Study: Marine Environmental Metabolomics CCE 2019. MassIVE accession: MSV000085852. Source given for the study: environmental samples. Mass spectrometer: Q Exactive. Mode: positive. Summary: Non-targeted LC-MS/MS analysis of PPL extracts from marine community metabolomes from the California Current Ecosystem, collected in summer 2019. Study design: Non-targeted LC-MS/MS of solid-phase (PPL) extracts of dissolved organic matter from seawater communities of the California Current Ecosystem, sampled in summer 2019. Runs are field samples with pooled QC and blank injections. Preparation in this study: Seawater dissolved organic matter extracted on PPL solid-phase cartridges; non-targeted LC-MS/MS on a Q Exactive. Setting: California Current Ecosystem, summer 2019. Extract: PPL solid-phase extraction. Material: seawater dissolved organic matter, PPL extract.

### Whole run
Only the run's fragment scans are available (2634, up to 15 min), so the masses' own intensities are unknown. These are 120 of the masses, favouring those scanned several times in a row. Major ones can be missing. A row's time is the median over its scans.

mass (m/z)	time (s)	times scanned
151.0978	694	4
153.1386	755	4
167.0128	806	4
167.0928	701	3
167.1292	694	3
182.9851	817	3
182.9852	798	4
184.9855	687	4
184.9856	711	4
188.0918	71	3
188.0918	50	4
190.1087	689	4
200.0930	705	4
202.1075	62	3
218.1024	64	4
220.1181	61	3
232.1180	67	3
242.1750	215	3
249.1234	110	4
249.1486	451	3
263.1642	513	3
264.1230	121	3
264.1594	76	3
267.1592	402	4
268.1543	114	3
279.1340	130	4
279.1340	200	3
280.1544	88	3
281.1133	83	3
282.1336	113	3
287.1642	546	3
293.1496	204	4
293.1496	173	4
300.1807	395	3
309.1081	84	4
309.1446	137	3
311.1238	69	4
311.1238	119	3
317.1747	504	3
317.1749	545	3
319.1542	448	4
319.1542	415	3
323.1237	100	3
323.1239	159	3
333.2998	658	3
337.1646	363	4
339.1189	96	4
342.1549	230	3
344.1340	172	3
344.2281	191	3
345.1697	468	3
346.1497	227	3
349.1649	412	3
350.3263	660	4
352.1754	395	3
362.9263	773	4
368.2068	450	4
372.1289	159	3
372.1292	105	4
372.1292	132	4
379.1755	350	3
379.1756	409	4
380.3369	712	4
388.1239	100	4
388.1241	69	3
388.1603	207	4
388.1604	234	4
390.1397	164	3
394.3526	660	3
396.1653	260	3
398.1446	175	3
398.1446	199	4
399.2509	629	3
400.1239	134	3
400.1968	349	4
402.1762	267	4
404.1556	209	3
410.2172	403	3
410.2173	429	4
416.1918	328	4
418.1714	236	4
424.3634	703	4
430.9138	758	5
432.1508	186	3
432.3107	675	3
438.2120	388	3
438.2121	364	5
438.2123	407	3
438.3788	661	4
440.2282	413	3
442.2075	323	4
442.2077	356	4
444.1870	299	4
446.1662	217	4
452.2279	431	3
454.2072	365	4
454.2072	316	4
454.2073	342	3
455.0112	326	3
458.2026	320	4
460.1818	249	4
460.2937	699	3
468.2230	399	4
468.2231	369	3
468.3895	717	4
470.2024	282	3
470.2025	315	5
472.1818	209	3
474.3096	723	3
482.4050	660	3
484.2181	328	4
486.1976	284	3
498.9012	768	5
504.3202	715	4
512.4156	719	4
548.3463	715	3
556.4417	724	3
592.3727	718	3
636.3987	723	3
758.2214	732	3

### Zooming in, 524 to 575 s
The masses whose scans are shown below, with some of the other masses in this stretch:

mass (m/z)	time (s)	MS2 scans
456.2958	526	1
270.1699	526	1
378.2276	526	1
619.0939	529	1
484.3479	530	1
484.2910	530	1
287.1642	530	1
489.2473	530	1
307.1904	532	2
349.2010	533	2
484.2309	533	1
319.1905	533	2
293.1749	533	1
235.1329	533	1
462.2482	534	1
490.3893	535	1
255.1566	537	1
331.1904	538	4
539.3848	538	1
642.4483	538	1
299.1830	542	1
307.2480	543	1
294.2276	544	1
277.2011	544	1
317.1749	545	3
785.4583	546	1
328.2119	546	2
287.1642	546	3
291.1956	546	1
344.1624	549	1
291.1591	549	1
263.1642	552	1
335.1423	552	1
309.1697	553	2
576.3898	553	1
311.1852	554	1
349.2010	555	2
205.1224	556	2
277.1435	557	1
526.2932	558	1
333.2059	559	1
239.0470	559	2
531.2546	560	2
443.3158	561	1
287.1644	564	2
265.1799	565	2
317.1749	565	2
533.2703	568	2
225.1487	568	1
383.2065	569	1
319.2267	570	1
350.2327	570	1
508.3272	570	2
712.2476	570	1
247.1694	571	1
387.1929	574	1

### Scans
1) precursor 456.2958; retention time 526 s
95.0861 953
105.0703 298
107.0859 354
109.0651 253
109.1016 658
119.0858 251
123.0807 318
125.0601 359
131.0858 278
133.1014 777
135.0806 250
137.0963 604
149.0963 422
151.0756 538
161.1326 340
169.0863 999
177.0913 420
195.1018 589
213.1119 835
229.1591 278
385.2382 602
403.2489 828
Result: C24H42NO7+; most likely C24H38O7 as [M+NH4]+. No structure assigned.
Assigned peaks:
  403.2489 = C24H35O5+ loss of 2 H2O + NH3
  385.2382 = C24H33O4+
  229.1591 = C16H21O+
  195.1018 = C11H15O3+
  177.0913 = C11H13O2+
  169.0863 = C9H13O3+
  161.1326 = C12H17+
  151.0756 = C9H11O2+
  149.0963 = C10H13O+
  137.0963 = C9H13O+
  135.0806 = C9H11O+
  131.0858 = C10H11+
  125.0601 = C7H9O2+
  123.0807 = C8H11O+
  119.0858 = C9H11+
  109.1016 = C8H13+
  109.0651 = C7H9O+
  107.0859 = C8H11+
  105.0703 = C8H9+
  95.0861 = C7H11+

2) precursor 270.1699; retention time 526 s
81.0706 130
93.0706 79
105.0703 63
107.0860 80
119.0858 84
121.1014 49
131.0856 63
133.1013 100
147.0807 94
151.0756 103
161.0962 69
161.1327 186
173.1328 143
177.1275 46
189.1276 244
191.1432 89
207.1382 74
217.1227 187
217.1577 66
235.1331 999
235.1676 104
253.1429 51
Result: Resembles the [M+NH4]+ spectrum of a known compound (C=CC(C)(O)CCC=C(C)C1CC=C(C)C(=O)O1, m/z 268.1907); the precursor differs by +O -CH2. Ion C14H24NO4+, neutral C14H20O4. Treat the relationship as a lead only.
Assigned peaks:
  235.1331 = C14H19O3+ loss of H2O + NH3
  217.1227 = C14H17O2+ loss of 2 H2O + NH3
  207.1382 = C13H19O2+ loss of CH5NO2
  191.1432 = C13H19O+ loss of CH5NO3
  189.1276 = C13H17O+
  177.1275 = C12H17O+ loss of C2H7NO3
  173.1328 = C13H17+
  161.1327 = C12H17+
  161.0962 = C11H13O+
  151.0756 = C9H11O2+
  147.0807 = C10H11O+
  131.0856 = C10H11+
  121.1014 = C9H13+
  119.0858 = C9H11+
  107.0860 = C8H11+
  105.0703 = C8H9+
  93.0706 = C7H9+
  81.0706 = C6H9+

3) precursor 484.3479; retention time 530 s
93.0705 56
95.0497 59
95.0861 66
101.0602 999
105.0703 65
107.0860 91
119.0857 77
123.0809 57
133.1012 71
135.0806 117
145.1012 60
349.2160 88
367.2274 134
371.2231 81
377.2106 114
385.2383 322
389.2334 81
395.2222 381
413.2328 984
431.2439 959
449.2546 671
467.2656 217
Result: C23H50NO9+; most likely C23H46O9 as [M+NH4]+. No structure assigned. Much of the strong signal is not assigned to this ion.

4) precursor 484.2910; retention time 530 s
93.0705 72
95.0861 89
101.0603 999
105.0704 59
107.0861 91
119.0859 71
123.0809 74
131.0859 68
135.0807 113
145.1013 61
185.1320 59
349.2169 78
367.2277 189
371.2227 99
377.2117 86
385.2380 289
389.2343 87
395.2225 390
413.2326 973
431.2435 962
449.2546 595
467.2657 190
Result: C25H42NO8+; most likely C25H38O8 as [M+NH4]+. No structure assigned.
Assigned peaks:
  467.2657 = C25H39O8+ loss of NH3
  449.2546 = C25H37O7+ loss of H2O + NH3
  431.2435 = C25H35O6+ loss of 2 H2O + NH3
  413.2326 = C25H33O5+
  395.2225 = C25H31O4+
  389.2343 = C23H33O5+
  385.2380 = C24H33O4+
  371.2227 = C23H31O4+
  367.2277 = C24H31O3+
  349.2169 = C24H29O2+
  135.0807 = C9H11O+
  131.0859 = C10H11+
  123.0809 = C8H11O+
  119.0859 = C9H11+
  107.0861 = C8H11+
  105.0704 = C8H9+
  101.0603 = C5H9O2+
  95.0861 = C7H11+
  93.0705 = C7H9+

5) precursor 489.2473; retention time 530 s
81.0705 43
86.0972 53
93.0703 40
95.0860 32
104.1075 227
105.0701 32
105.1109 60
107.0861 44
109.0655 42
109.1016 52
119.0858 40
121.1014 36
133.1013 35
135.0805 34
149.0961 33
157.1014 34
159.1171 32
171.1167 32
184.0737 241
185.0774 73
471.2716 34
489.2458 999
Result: Appears at about the same time as scan 4, and the two masses fit one molecule, C25H38O8, as [M+NH4]+ there and [M+Na]+ here. Going by this scan only: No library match. No formula scored well. By mass alone: 159.1171 C12H15+, 157.1014 C12H13+, 121.1014 C9H13+, 119.0858 C9H11+, 109.1016 C8H13+, 109.0655 C7H9O+, 107.0861 C8H11+, 105.0701 C8H9+, 104.1075 C5H14NO+, 95.0860 C7H11+, 93.0703 C7H9+, 86.0972 C5H12N+, 81.0705 C6H9+.

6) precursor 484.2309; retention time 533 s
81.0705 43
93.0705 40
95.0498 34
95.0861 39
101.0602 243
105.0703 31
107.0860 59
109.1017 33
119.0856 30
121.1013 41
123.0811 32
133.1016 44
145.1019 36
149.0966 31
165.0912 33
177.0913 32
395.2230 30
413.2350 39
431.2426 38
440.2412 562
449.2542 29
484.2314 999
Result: Composition C25H35NNaO7+; not identified further. Another ion of the same compound would help confirm this.
Assigned peaks:
  484.2314 = C25H35NNaO7+ (precursor)
  440.2412 = C24H35NNaO5+ loss of CO2
  413.2350 = C25H33O5+ loss of H2NNaO2
  395.2230 = C25H31O4+
  177.0913 = C11H13O2+
  165.0912 = C10H13O2+
  149.0966 = C10H13O+
  123.0811 = C8H11O+
  121.1013 = C9H13+
  119.0856 = C9H11+
  109.1017 = C8H13+
  107.0860 = C8H11+
  105.0703 = C8H9+
  101.0602 = C5H9O2+
  95.0861 = C7H11+
  95.0498 = C6H7O+
  93.0705 = C7H9+
  81.0705 = C6H9+

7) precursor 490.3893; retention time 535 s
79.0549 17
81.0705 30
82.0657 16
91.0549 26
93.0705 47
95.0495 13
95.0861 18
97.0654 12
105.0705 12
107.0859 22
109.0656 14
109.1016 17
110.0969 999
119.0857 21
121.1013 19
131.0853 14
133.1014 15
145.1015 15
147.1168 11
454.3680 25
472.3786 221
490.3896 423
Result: Composition C30H52NO4+; not identified further.
Assigned peaks:
  490.3896 = C30H52NO4+ (precursor)
  472.3786 = C30H50NO3+ loss of H2O
  110.0969 = C7H12N+
  93.0705 = C7H9+

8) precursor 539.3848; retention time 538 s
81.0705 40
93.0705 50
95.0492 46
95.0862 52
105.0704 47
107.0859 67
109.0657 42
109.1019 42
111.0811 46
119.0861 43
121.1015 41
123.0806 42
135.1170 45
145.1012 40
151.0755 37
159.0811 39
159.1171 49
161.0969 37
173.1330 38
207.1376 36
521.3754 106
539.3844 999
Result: Tentative composition C33H51N2O4+.
Assigned peaks:
  539.3844 = C33H51N2O4+ (precursor)
  521.3754 = C33H49N2O3+ loss of H2O
  173.1330 = C13H17+
  161.0969 = C11H13O+
  159.1171 = C12H15+
  159.0811 = C11H11O+
  151.0755 = C9H11O2+
  135.1170 = C10H15+
  123.0806 = C8H11O+
  121.1015 = C9H13+
  119.0861 = C9H11+
  111.0811 = C7H11O+
  109.1019 = C8H13+
  109.0657 = C7H9O+
  107.0859 = C8H11+
  105.0704 = C8H9+
  95.0862 = C7H11+
  95.0492 = C6H7O+
  93.0705 = C7H9+
  81.0705 = C6H9+

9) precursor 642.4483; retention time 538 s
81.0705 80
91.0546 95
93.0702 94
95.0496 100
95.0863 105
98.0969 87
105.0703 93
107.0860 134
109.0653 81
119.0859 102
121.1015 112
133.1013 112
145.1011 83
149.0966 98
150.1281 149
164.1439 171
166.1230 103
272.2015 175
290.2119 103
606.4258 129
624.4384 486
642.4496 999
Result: Tentative composition C37H60N3O6+.
Assigned peaks:
  642.4496 = C37H60N3O6+ (precursor)
  624.4384 = C37H58N3O5+ loss of H2O
  290.2119 = C18H28NO2+
  272.2015 = C18H26NO+
  166.1230 = C10H16NO+
  164.1439 = C11H18N+
  150.1281 = C10H16N+
  149.0966 = C10H13O+
  121.1015 = C9H13+
  119.0859 = C9H11+
  109.0653 = C7H9O+
  107.0860 = C8H11+
  105.0703 = C8H9+
  98.0969 = C6H12N+
  95.0863 = C7H11+
  95.0496 = C6H7O+
  93.0702 = C7H9+
  91.0546 = C7H7+
  81.0705 = C6H9+

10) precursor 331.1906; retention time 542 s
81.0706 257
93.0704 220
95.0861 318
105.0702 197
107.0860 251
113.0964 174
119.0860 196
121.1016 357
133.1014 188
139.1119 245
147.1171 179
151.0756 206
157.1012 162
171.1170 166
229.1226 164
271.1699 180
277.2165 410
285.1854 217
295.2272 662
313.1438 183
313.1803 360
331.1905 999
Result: Composition C20H27O4+; not identified further.
Assigned peaks:
  331.1905 = C20H27O4+ (precursor)
  313.1803 = C20H25O3+ loss of H2O
  285.1854 = C19H25O2+ loss of CH2O2
  271.1699 = C18H23O2+ loss of C2H4O2
  229.1226 = C15H17O2+
  171.1170 = C13H15+
  157.1012 = C12H13+
  151.0756 = C9H11O2+
  147.1171 = C11H15+
  139.1119 = C9H15O+
  121.1016 = C9H13+
  119.0860 = C9H11+
  113.0964 = C7H13O+
  107.0860 = C8H11+
  105.0702 = C8H9+
  95.0861 = C7H11+
  93.0704 = C7H9+
  81.0706 = C6H9+

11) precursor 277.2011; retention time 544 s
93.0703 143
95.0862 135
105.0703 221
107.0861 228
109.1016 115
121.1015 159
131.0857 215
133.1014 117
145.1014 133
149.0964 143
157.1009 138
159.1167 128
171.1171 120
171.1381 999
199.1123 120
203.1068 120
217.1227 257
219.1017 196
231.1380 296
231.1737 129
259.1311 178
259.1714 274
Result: C14H29O5+; most likely C14H28O5 as [M+H]+. No structure assigned.
Structure candidates for C14H28O5 [M+H]+, most likely first:
  2-[2-(2-hydroxyethoxy)ethoxy]ethyl octanoate, CCCCCCCC(=O)OCCOCCOCCO (0.18)
  something else (0.82)
Assigned peaks:
  171.1381 = C10H19O2+
  159.1167 = C12H15+
  149.0964 = C10H13O+
  131.0857 = C10H11+
  121.1015 = C9H13+
  109.1016 = C8H13+
  107.0861 = C8H11+
  105.0703 = C8H9+
  95.0862 = C7H11+
  93.0703 = C7H9+

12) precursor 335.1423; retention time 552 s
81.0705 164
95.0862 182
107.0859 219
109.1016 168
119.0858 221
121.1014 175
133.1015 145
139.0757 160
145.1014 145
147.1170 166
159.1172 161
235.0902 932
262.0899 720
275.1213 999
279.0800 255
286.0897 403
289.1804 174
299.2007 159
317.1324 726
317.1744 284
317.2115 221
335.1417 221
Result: Level 4: C17H22N2O3S | [M+H]+.
Assigned peaks:
  335.1417 = C17H23N2O3S+ (precursor)
  317.1324 = C17H21N2O2S+ loss of H2O
  286.0897 = C16H16NO2S+
  279.0800 = C13H15N2O3S+ loss of C4H8
  275.1213 = C15H19N2OS+ loss of C2H4O2
  262.0899 = C14H16NO2S+ loss of C3H7NO
  235.0902 = C12H15N2OS+
  159.1172 = C12H15+
  147.1170 = C11H15+
  139.0757 = C8H11O2+
  121.1014 = C9H13+
  119.0858 = C9H11+
  109.1016 = C8H13+
  107.0859 = C8H11+
  95.0862 = C7H11+
  81.0705 = C6H9+

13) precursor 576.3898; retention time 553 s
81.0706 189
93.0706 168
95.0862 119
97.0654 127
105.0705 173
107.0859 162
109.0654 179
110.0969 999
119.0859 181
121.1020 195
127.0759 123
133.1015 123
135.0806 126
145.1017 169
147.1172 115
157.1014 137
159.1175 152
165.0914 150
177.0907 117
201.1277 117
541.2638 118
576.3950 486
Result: Tentative composition C33H54NO7+.
Assigned peaks:
  576.3950 = C33H54NO7+ (precursor)
  201.1277 = C14H17O+
  177.0907 = C11H13O2+
  165.0914 = C10H13O2+
  159.1175 = C12H15+
  157.1014 = C12H13+
  147.1172 = C11H15+
  135.0806 = C9H11O+
  127.0759 = C7H11O2+
  121.1020 = C9H13+
  119.0859 = C9H11+
  110.0969 = C7H12N+
  109.0654 = C7H9O+
  107.0859 = C8H11+
  105.0705 = C8H9+
  97.0654 = C6H9O+
  95.0862 = C7H11+
  93.0706 = C7H9+
  81.0706 = C6H9+

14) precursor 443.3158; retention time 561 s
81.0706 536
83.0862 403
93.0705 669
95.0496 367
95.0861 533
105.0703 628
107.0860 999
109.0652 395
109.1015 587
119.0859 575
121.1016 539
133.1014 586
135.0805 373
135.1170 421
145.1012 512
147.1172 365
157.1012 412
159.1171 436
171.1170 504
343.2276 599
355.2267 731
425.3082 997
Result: Composition C28H43O4+; not identified further.
Assigned peaks:
  355.2267 = C23H31O3+ loss of C5H12O
  343.2276 = C22H31O3+
  171.1170 = C13H15+
  159.1171 = C12H15+
  157.1012 = C12H13+
  147.1172 = C11H15+
  135.1170 = C10H15+
  135.0805 = C9H11O+
  121.1016 = C9H13+
  119.0859 = C9H11+
  109.1015 = C8H13+
  109.0652 = C7H9O+
  107.0860 = C8H11+
  105.0703 = C8H9+
  95.0861 = C7H11+
  95.0496 = C6H7O+
  93.0705 = C7H9+
  83.0862 = C6H11+
  81.0706 = C6H9+

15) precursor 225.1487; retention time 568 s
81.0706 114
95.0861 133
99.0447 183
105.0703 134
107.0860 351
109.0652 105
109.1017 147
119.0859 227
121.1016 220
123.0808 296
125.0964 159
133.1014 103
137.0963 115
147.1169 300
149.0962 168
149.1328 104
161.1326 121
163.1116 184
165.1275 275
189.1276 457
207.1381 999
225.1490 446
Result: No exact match. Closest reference: FA 18:2;O3 ([M+H-2H2O]+ 293.2111), shifted by -68.0626 (-C5H8). That gives C13H21O3+. Treat the relationship as a lead only.
Assigned peaks:
  225.1490 = C13H21O3+ (precursor)
  207.1381 = C13H19O2+ loss of H2O
  189.1276 = C13H17O+ loss of 2 H2O
  163.1116 = C11H15O+ loss of C2H6O2
  161.1326 = C12H17+ loss of CH2O2 + H2O
  149.1328 = C11H17+ loss of C2H4O3
  149.0962 = C10H13O+ loss of C3H8O2
  147.1169 = C11H15+ loss of C2H6O3
  137.0963 = C9H13O+ loss of C4H8O2
  125.0964 = C8H13O+
  123.0808 = C8H11O+
  121.1016 = C9H13+
  119.0859 = C9H11+
  109.1017 = C8H13+
  109.0652 = C7H9O+
  107.0860 = C8H11+
  105.0703 = C8H9+
  95.0861 = C7H11+
  81.0706 = C6H9+

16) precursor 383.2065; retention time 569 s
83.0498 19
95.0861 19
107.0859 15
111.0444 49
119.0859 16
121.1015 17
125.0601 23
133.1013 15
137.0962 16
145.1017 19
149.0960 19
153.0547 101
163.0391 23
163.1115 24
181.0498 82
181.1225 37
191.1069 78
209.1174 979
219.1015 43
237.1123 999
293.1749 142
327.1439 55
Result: Tentative composition C20H31O7+.
Assigned peaks:
  327.1439 = C16H23O7+ loss of C4H8
  293.1749 = C17H25O4+ loss of C3H6O3
  237.1123 = C13H17O4+
  219.1015 = C13H15O3+
  209.1174 = C12H17O3+
  191.1069 = C12H15O2+
  181.0498 = C9H9O4+
  153.0547 = C8H9O3+
  111.0444 = C6H7O2+

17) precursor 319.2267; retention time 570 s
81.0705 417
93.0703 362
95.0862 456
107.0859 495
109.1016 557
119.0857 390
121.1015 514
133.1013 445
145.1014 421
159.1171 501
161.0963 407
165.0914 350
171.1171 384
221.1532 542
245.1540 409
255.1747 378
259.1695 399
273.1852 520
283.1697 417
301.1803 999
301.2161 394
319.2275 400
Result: C20H31O3+; most likely C20H30O3 as [M+H]+. No structure assigned.
Structure candidates for C20H30O3 [M+H]+, most likely first:
  C=CC1(C)C=C2CCC3C(C)(C(=O)O)CCCC3(C)C2CC1O (0.06)
  Steviol, C=C1CC23CCC4C(C)(C(=O)O)CCCC4(C)C2CCC1(O)C3 (0.06)
  (Ent-7alpha)-7-Hydroxy-8(14),15-pimaradien-19-oic acid, C=CC1(C)C=C2C(O)CC3C(C)(C(=O)O)CCCC3(C)C2CC1 (0.05)
  CC1=CC(=O)C(=O)C(C)CC(CO)C(C)CC2C=C(C)C2CC1 (0.04)
  something else (0.79)
Assigned peaks:
  319.2275 = C20H31O3+ (precursor)
  273.1852 = C18H25O2+ loss of C2H6O
  259.1695 = C17H23O2+ loss of C3H8O
  255.1747 = C18H23O+
  245.1540 = C16H21O2+ loss of C4H10O
  171.1171 = C13H15+
  165.0914 = C10H13O2+
  161.0963 = C11H13O+
  159.1171 = C12H15+
  121.1015 = C9H13+
  119.0857 = C9H11+
  109.1016 = C8H13+
  107.0859 = C8H11+
  95.0862 = C7H11+
  93.0703 = C7H9+
  81.0705 = C6H9+

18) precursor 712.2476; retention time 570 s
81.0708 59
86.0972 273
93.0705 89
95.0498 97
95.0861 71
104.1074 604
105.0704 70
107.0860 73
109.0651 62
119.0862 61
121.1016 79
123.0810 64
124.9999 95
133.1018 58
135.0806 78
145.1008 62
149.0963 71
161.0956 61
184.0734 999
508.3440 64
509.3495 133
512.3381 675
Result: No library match. No formula scored well. By mass alone: 149.0963 C10H13O+, 135.0806 C9H11O+, 123.0810 C8H11O+, 121.1016 C9H13+, 119.0862 C9H11+, 109.0651 C7H9O+, 107.0860 C8H11+, 105.0704 C8H9+, 104.1074 C5H14NO+, 95.0861 C7H11+, 95.0498 C6H7O+, 93.0705 C7H9+, 86.0972 C5H12N+.

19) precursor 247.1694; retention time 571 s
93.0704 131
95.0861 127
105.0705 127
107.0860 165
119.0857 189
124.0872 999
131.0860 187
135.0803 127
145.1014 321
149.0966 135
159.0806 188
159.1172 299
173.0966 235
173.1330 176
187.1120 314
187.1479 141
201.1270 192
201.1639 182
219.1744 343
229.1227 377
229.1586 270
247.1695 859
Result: Composition C16H23O2+; not identified further.
Assigned peaks:
  247.1695 = C16H23O2+ (precursor)
  229.1586 = C16H21O+ loss of H2O
  219.1744 = C15H23O+ loss of CO
  201.1639 = C15H21+ loss of CH2O2
  187.1479 = C14H19+ loss of C2H4O2
  187.1120 = C13H15O+ loss of C3H8O
  173.1330 = C13H17+ loss of C3H6O2
  173.0966 = C12H13O+ loss of C4H10O
  159.1172 = C12H15+ loss of C4H8O2
  159.0806 = C11H11O+ loss of C5H12O
  149.0966 = C10H13O+ loss of C6H10O
  135.0803 = C9H11O+
  131.0860 = C10H11+
  119.0857 = C9H11+
  107.0860 = C8H11+
  105.0705 = C8H9+
  95.0861 = C7H11+
  93.0704 = C7H9+

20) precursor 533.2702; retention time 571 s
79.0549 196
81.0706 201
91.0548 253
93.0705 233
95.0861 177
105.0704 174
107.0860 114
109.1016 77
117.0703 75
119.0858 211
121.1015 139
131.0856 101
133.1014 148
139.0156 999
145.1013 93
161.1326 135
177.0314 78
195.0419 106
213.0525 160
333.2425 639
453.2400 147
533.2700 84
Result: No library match. Candidate ion formulas, none certain: C26H46O7PS+ 0.08. By mass alone: 161.1326 C12H17+, 131.0856 C10H11+, 121.1015 C9H13+, 119.0858 C9H11+, 117.0703 C9H9+, 109.1016 C8H13+, 107.0860 C8H11+, 105.0704 C8H9+, 95.0861 C7H11+, 93.0705 C7H9+, 91.0548 C7H7+, 81.0706 C6H9+, 79.0549 C6H7+.

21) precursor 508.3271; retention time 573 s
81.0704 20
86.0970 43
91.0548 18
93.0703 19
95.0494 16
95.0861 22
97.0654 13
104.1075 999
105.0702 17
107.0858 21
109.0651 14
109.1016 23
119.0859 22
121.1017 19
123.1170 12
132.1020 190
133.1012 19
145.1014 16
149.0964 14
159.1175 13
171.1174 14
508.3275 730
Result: Tentatively CCC=CCC=CCC=CCC=CCC=CCC(=O)OCC(O)COC(OCC[N+](C)(C)C)C(=O)[O-] or a related isomer (C28H45NO7, [M+H]+).
Assigned peaks:
  508.3275 = C28H46NO7+ (precursor)
  132.1020 = C6H14NO2+
  104.1075 = C5H14NO+
  86.0970 = C5H12N+

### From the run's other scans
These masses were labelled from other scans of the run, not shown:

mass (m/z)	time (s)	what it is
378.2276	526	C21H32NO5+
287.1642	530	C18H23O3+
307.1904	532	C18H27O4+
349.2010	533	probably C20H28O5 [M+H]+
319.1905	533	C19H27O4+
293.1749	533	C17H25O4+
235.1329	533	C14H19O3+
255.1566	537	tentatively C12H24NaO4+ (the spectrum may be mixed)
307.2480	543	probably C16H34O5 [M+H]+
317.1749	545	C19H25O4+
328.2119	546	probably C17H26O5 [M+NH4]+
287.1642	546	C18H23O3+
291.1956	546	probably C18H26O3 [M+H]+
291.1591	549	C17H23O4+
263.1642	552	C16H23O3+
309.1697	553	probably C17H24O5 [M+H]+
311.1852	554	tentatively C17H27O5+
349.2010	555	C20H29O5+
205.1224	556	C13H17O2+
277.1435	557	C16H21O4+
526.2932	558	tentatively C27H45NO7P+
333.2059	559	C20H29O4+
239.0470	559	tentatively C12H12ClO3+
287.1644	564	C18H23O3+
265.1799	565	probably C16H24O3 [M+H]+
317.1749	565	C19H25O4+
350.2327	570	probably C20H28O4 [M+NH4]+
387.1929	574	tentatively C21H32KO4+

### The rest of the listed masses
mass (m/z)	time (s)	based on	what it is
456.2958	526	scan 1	probably C24H38O7 [M+NH4]+
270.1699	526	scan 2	probably C14H20O4 [M+NH4]+
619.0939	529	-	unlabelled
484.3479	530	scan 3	probably C23H46O9 [M+NH4]+ (the spectrum may be mixed)
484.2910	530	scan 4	probably C25H38O8 [M+NH4]+
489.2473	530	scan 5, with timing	probably [M+Na]+ of the molecule that gives 484.2910 (C25H38O8)
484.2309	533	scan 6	probably C25H35NNaO7+
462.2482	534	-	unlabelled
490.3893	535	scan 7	C30H52NO4+
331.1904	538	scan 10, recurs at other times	C20H27O4+ (perhaps background, or a peak's tail)
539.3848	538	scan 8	tentatively C33H51N2O4+
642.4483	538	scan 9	tentatively C37H60N3O6+
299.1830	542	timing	probably [M+Na]+ of the molecule that gives 277.2011 (C14H28O5)
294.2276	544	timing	probably [M+NH4]+ of the molecule that gives 277.2011 (C14H28O5)
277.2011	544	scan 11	probably C14H28O5 [M+H]+
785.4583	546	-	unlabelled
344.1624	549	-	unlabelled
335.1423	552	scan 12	probably C17H22N2O3S [M+H]+
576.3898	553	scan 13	tentatively C33H54NO7+
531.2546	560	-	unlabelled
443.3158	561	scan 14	C28H43O4+
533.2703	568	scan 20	unlabelled
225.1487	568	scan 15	C13H21O3+
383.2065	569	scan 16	tentatively C20H31O7+
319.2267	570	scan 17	probably C20H30O3 [M+H]+
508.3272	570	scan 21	tentatively CCC=CCC=CCC=CCC=CCC=CCC(=O)OCC(O)COC(OCC[N+](C)(C)C)C(=O)[O-] or an isomer, C28H45NO7 [M+H]+
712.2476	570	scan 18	unlabelled
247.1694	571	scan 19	C16H23O2+

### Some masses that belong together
- At 530 s, 2 masses probably come from one molecule, C25H38O8: 484.2910 [M+NH4]+ and 489.2473 [M+Na]+.
- At 544 s, 3 masses probably come from one molecule, C14H28O5: 277.2011 [M+H]+, 299.1830 [M+Na]+ and 294.2276 [M+NH4]+.